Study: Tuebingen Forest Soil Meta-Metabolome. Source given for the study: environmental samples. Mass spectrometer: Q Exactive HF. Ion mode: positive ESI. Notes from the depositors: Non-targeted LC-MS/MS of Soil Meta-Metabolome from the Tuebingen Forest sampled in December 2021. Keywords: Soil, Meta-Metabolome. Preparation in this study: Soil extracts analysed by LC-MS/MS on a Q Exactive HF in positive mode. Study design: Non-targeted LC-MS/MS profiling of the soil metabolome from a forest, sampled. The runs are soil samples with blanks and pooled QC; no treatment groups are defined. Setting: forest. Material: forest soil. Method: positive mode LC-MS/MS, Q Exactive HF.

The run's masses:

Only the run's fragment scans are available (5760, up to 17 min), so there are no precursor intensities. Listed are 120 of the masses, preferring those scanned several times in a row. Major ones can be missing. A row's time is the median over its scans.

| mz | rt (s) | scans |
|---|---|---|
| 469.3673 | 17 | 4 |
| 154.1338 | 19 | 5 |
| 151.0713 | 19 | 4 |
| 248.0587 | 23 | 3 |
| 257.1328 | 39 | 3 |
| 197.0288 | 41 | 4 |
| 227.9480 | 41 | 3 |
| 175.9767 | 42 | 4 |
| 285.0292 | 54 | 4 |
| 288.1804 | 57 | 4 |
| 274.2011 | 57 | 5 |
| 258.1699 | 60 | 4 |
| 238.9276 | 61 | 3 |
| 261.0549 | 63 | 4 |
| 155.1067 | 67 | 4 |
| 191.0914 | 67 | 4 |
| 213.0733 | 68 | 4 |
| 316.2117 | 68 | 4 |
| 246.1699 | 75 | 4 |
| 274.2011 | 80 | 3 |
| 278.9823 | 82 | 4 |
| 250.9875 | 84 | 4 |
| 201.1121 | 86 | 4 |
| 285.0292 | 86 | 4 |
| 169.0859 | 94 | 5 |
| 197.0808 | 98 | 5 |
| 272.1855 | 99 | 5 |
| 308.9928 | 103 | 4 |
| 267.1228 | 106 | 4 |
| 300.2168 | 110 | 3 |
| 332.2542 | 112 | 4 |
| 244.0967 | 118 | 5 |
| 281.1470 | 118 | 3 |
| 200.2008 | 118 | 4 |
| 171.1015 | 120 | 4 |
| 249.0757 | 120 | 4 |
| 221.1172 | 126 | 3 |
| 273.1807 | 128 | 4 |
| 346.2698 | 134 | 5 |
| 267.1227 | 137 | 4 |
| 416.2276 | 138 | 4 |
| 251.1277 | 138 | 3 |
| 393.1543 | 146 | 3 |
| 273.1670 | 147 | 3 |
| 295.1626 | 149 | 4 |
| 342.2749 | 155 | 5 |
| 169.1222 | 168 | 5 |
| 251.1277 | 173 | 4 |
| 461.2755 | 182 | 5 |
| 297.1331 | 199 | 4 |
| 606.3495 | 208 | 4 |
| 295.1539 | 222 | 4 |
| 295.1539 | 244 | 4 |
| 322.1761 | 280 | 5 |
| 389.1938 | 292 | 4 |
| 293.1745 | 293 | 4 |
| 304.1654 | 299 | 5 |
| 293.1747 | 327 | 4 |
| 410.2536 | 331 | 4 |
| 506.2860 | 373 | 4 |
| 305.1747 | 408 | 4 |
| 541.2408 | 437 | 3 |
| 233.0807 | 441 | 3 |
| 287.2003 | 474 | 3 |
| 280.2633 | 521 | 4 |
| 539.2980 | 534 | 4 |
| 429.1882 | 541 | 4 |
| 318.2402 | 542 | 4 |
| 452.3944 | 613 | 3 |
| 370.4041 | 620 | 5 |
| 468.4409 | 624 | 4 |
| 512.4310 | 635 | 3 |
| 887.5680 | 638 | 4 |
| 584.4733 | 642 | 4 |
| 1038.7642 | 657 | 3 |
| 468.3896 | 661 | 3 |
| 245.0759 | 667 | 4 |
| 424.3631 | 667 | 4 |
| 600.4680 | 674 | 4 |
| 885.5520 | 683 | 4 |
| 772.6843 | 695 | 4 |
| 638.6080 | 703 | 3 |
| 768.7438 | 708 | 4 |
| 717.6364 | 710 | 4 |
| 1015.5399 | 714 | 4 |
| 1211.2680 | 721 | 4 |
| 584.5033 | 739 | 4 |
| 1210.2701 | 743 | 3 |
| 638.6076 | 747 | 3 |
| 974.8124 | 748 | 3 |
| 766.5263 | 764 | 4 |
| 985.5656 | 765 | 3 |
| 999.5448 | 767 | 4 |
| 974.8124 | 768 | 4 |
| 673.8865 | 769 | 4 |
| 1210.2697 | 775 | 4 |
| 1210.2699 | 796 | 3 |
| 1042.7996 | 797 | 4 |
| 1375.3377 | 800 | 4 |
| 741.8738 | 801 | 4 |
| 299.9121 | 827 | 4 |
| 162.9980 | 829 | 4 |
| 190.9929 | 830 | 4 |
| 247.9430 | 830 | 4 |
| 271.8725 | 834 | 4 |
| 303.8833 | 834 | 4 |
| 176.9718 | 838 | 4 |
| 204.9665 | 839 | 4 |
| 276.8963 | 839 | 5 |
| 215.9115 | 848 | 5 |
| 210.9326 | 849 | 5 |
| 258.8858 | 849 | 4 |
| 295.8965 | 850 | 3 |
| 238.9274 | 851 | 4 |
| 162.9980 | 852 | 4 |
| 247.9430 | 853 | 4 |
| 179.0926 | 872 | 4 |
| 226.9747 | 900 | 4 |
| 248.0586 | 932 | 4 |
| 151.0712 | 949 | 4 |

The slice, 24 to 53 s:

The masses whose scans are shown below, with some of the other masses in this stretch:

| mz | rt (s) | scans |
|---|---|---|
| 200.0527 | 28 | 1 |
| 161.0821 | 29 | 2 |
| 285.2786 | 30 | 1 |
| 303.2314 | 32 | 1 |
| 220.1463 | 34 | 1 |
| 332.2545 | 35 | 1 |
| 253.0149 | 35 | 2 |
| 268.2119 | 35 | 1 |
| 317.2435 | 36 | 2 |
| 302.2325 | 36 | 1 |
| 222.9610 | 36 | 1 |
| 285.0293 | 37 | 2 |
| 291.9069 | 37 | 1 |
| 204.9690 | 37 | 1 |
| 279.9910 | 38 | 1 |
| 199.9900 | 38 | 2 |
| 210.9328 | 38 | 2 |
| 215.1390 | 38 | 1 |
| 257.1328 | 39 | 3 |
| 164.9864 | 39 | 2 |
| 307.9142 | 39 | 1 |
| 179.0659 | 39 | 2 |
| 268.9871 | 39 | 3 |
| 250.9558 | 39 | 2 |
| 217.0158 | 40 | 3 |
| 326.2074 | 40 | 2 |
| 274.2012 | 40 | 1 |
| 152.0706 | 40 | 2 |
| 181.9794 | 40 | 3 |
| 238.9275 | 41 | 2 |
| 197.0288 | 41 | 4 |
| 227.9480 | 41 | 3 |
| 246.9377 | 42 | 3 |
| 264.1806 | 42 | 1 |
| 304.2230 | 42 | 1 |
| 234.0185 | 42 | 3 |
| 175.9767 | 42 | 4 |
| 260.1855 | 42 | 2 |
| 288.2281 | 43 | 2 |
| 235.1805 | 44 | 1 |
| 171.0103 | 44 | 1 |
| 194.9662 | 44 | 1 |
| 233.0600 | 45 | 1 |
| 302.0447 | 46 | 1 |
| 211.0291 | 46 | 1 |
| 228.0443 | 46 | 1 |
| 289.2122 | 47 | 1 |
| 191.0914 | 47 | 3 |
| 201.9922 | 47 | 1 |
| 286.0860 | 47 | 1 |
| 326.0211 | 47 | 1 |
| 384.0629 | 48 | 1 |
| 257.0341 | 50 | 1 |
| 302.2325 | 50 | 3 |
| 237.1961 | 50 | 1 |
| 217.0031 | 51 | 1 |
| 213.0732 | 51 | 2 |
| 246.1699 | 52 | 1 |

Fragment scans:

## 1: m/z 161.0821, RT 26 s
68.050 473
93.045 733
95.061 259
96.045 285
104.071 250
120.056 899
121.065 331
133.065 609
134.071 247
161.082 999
The ion is C8H9N4+. (p = 0.96)

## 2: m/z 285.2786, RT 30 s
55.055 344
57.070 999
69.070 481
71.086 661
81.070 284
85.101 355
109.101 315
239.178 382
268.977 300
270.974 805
Likely formula C18H36O2 ([M+H]+, ion C18H37O2+). (p = 0.94)

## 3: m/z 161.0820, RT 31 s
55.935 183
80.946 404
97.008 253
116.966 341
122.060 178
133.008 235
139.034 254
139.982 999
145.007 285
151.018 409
The ion is C8H9N4+. This scan alone may not settle the call. Much of the strong signal is not assigned to this ion.

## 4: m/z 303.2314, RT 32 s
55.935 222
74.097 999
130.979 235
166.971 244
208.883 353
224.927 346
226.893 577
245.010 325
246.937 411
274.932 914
By mass alone: 74.097 C4H12N+.

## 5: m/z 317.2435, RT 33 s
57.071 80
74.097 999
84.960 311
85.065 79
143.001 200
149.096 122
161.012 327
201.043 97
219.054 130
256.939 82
By mass alone: 85.065 C5H9O+, 74.097 C4H12N+.

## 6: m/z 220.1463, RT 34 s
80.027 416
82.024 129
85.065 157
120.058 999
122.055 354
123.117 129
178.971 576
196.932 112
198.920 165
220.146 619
Ion formula probably C11H23ClNO+. This spectrum alone may not be enough to confirm it. (p = 0.71).
Structure candidates for C11H22ClNO [M+H]+, most likely first: CC1(C)CC(O)CC(C)(C)N1CCCl (in silico): 11%; not listed: 89%

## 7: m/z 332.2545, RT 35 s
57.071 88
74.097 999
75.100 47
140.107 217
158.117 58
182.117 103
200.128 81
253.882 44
By mass alone: 158.117 C8H16NO2+, 140.107 C8H14NO+, 74.097 C4H12N+. Candidate ion formulas, none certain: C16H34N3O4+, score 0.41.

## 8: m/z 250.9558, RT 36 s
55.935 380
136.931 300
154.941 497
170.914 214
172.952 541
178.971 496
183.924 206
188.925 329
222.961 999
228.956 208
Likely inorganic or metal-containing ion. (p = 0.80)

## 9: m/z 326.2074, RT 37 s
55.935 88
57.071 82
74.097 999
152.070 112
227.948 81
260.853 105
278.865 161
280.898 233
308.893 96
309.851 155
Ion formula probably C16H28N3O4+. (p = 0.89)

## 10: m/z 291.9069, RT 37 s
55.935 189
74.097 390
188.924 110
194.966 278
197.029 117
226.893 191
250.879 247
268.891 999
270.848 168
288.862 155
Likely inorganic or metal-containing ion. (p = 0.65)

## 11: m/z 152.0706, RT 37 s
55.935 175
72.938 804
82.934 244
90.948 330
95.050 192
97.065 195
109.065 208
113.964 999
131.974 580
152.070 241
Losses from the precursor: HNCO to 109.065. Ion formula probably C8H10NO2+. Much of the strong signal is not assigned to this ion.

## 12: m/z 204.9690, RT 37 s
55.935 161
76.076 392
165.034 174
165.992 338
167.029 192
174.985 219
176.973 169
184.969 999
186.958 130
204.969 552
Losses from the precursor: H2O to 186.958.

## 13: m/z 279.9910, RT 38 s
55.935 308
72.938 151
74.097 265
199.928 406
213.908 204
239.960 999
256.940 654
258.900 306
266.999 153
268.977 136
By mass alone: 74.097 C4H12N+.

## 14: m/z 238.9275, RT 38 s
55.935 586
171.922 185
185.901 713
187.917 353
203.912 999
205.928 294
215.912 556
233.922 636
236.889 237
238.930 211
Likely inorganic or metal-containing ion. (p = 0.80)

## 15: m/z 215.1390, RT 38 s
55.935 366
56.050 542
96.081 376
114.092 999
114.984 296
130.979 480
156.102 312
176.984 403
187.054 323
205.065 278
Ion formula probably C10H19N2O3+. Much of the strong signal is not assigned to this ion.

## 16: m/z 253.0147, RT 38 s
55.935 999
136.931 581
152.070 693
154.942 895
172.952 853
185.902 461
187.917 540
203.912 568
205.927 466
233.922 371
Likely inorganic or metal-containing ion. (p = 0.80)

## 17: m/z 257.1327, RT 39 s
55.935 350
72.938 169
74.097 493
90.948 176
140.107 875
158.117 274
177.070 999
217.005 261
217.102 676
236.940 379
By mass alone: 158.117 C8H16NO2+, 140.107 C8H14NO+, 74.097 C4H12N+.

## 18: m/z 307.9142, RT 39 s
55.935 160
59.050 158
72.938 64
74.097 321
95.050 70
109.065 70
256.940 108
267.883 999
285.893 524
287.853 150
Likely inorganic or metal-containing ion. (p = 0.80)

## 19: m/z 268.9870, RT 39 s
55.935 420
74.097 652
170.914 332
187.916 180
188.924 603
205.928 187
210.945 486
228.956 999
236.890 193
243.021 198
Probably not a sample metabolite as such: iron adduct ion, FeC11H10O3Na+. (p = 0.80)

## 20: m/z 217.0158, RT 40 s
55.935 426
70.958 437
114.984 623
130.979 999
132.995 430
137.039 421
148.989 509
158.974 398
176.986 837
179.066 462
Probably not a sample metabolite as such: iron adduct ion, FeC7H13O4+. (p = 0.91)

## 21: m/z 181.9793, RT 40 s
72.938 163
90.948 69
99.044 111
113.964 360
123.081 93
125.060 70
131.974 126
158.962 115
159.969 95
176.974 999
Likely inorganic or metal-containing ion. (p = 0.80)

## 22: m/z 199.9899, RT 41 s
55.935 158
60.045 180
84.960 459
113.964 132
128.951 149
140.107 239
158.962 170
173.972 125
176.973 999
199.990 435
Likely inorganic or metal-containing ion. (p = 0.80)

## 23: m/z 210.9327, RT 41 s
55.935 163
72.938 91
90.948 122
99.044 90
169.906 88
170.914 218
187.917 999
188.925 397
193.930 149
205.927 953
Probably not a sample metabolite as such: iron adduct ion, FeC3H6NO4Cl+. (p = 0.75)

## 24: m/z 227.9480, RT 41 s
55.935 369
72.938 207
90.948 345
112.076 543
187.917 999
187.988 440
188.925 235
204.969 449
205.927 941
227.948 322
Likely inorganic or metal-containing ion. (p = 0.80)

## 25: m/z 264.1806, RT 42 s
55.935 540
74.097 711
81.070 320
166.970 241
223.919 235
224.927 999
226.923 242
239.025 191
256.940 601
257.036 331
By mass alone: 74.097 C4H12N+.

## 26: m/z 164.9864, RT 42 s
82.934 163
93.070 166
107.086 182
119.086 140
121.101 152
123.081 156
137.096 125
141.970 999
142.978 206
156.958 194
No annotation.

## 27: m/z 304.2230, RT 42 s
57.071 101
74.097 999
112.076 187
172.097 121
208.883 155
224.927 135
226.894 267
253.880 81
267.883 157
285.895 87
By mass alone: 112.076 C6H10NO+, 74.097 C4H12N+.

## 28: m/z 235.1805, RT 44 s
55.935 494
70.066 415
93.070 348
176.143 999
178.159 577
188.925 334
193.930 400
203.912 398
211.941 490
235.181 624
Ion formula probably C14H23N2O+. This scan alone may not settle the call. Much of the strong signal is not assigned to this ion.

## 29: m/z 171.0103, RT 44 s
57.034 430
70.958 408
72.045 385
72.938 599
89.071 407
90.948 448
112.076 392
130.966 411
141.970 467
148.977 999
Likely inorganic or metal-containing ion. (p = 0.65)

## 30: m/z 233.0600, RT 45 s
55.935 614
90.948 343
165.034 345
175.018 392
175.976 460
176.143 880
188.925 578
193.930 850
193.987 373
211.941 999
Unassigned.

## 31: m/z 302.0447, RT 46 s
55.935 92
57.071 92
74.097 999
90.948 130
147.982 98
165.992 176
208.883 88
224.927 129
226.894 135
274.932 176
Likely inorganic or metal-containing ion. (p = 0.65)

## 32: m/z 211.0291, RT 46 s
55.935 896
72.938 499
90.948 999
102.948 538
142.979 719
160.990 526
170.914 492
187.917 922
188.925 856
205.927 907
Likely inorganic or metal-containing ion. (p = 0.65)

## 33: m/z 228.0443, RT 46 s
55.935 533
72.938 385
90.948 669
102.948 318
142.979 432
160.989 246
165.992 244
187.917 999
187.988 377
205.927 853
Likely inorganic or metal-containing ion. (p = 0.65)

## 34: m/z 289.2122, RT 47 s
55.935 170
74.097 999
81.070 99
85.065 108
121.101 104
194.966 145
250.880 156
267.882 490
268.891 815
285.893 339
Ion formula probably C14H29N2O4+. This ion alone may not settle the call. Much of the strong signal is not assigned to this ion.

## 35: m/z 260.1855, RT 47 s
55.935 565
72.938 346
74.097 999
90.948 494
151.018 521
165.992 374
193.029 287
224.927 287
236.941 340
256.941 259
The ion is C13H26NO4+. Much of the strong signal is not assigned to this ion.

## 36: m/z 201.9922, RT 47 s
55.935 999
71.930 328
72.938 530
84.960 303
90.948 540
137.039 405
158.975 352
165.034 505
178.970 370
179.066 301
Losses from the precursor: C6H10O4 to 55.935.

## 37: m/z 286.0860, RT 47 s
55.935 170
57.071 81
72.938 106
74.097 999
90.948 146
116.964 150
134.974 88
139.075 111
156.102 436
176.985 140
By mass alone: 156.102 C8H14NO2+, 74.097 C4H12N+.

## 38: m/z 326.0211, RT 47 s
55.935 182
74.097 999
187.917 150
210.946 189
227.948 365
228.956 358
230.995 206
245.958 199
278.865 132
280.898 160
Likely inorganic or metal-containing ion. (p = 0.80)

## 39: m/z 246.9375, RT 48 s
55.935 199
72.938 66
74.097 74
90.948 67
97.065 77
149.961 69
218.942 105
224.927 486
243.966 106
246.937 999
Likely inorganic or metal-containing ion. (p = 0.80)

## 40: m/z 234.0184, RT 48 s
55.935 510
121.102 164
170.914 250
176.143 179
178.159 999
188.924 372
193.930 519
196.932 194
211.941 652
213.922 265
Probably not a sample metabolite as such: iron adduct ion, FeC8H13NO2Na+. (p = 0.80)

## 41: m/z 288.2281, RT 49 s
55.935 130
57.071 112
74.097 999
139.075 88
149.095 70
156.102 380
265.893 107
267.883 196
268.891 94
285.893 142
By mass alone: 156.102 C8H14NO2+, 74.097 C4H12N+. Candidate ion formulas, none certain: C14H30N3O3+, score 0.18.

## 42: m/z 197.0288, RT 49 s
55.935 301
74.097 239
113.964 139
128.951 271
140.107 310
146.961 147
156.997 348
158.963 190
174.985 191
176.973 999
Likely inorganic or metal-containing ion. (p = 0.80)

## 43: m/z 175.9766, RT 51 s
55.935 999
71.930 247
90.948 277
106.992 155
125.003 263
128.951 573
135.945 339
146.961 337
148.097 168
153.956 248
Likely inorganic or metal-containing ion. (p = 0.80)

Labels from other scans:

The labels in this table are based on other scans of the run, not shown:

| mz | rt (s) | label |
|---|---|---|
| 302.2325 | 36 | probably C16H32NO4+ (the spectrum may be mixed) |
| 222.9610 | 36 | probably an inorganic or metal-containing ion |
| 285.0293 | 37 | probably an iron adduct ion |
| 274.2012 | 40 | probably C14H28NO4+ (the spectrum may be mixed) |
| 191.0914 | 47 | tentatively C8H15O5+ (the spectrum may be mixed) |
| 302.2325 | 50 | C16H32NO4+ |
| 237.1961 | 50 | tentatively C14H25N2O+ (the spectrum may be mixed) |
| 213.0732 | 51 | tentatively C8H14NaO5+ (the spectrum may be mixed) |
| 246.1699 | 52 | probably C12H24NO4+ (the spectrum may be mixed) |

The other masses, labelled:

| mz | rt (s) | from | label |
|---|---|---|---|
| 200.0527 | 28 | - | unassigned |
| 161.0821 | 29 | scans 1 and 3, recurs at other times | C8H9N4+ (perhaps background, or a peak's tail) |
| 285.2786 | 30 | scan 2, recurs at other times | probably C18H36O2 [M+H]+ (perhaps background, or a peak's tail) |
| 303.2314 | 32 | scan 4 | unassigned |
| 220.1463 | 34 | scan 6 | tentatively C11H23ClNO+ |
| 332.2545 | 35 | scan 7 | unassigned |
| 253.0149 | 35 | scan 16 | probably an inorganic or metal-containing ion |
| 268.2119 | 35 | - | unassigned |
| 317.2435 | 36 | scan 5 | unassigned |
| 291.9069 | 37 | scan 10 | probably an inorganic or metal-containing ion |
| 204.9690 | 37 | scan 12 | unassigned |
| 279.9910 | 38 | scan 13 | unassigned |
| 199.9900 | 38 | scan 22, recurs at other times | probably an inorganic or metal-containing ion (perhaps background, or a peak's tail) |
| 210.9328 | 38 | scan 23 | probably an iron adduct ion |
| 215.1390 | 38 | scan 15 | tentatively C10H19N2O3+ (the spectrum may be mixed) |
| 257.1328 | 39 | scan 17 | unassigned |
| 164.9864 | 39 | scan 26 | unassigned |
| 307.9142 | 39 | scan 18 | probably an inorganic or metal-containing ion |
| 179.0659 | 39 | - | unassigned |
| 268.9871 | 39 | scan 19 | probably an iron adduct ion |
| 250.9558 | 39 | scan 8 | probably an inorganic or metal-containing ion |
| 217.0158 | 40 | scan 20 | probably an iron adduct ion |
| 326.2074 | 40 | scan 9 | tentatively C16H28N3O4+ |
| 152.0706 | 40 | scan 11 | tentatively C8H10NO2+ (the spectrum may be mixed) |
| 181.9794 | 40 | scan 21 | probably an inorganic or metal-containing ion |
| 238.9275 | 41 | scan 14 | probably an inorganic or metal-containing ion |
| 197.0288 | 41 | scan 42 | probably an inorganic or metal-containing ion |
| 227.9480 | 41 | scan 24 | probably an inorganic or metal-containing ion |
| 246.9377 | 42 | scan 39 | probably an inorganic or metal-containing ion |
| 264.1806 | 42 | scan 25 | unassigned |
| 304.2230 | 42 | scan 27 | unassigned |
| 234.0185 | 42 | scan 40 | probably an iron adduct ion |
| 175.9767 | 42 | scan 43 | probably an inorganic or metal-containing ion |
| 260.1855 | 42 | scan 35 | probably C13H26NO4+ (the spectrum may be mixed) |
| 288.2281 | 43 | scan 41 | unassigned |
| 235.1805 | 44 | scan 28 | tentatively C14H23N2O+ (the spectrum may be mixed) |
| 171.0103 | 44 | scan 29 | probably an inorganic or metal-containing ion |
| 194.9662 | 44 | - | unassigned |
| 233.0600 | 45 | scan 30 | unassigned |
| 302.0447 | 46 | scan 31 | probably an inorganic or metal-containing ion |
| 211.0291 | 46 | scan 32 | probably an inorganic or metal-containing ion |
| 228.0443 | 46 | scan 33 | probably an inorganic or metal-containing ion |
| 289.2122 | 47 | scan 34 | tentatively C14H29N2O4+ (the spectrum may be mixed) |
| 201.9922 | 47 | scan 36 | unassigned |
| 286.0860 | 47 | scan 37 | unassigned |
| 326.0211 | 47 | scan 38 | probably an inorganic or metal-containing ion |
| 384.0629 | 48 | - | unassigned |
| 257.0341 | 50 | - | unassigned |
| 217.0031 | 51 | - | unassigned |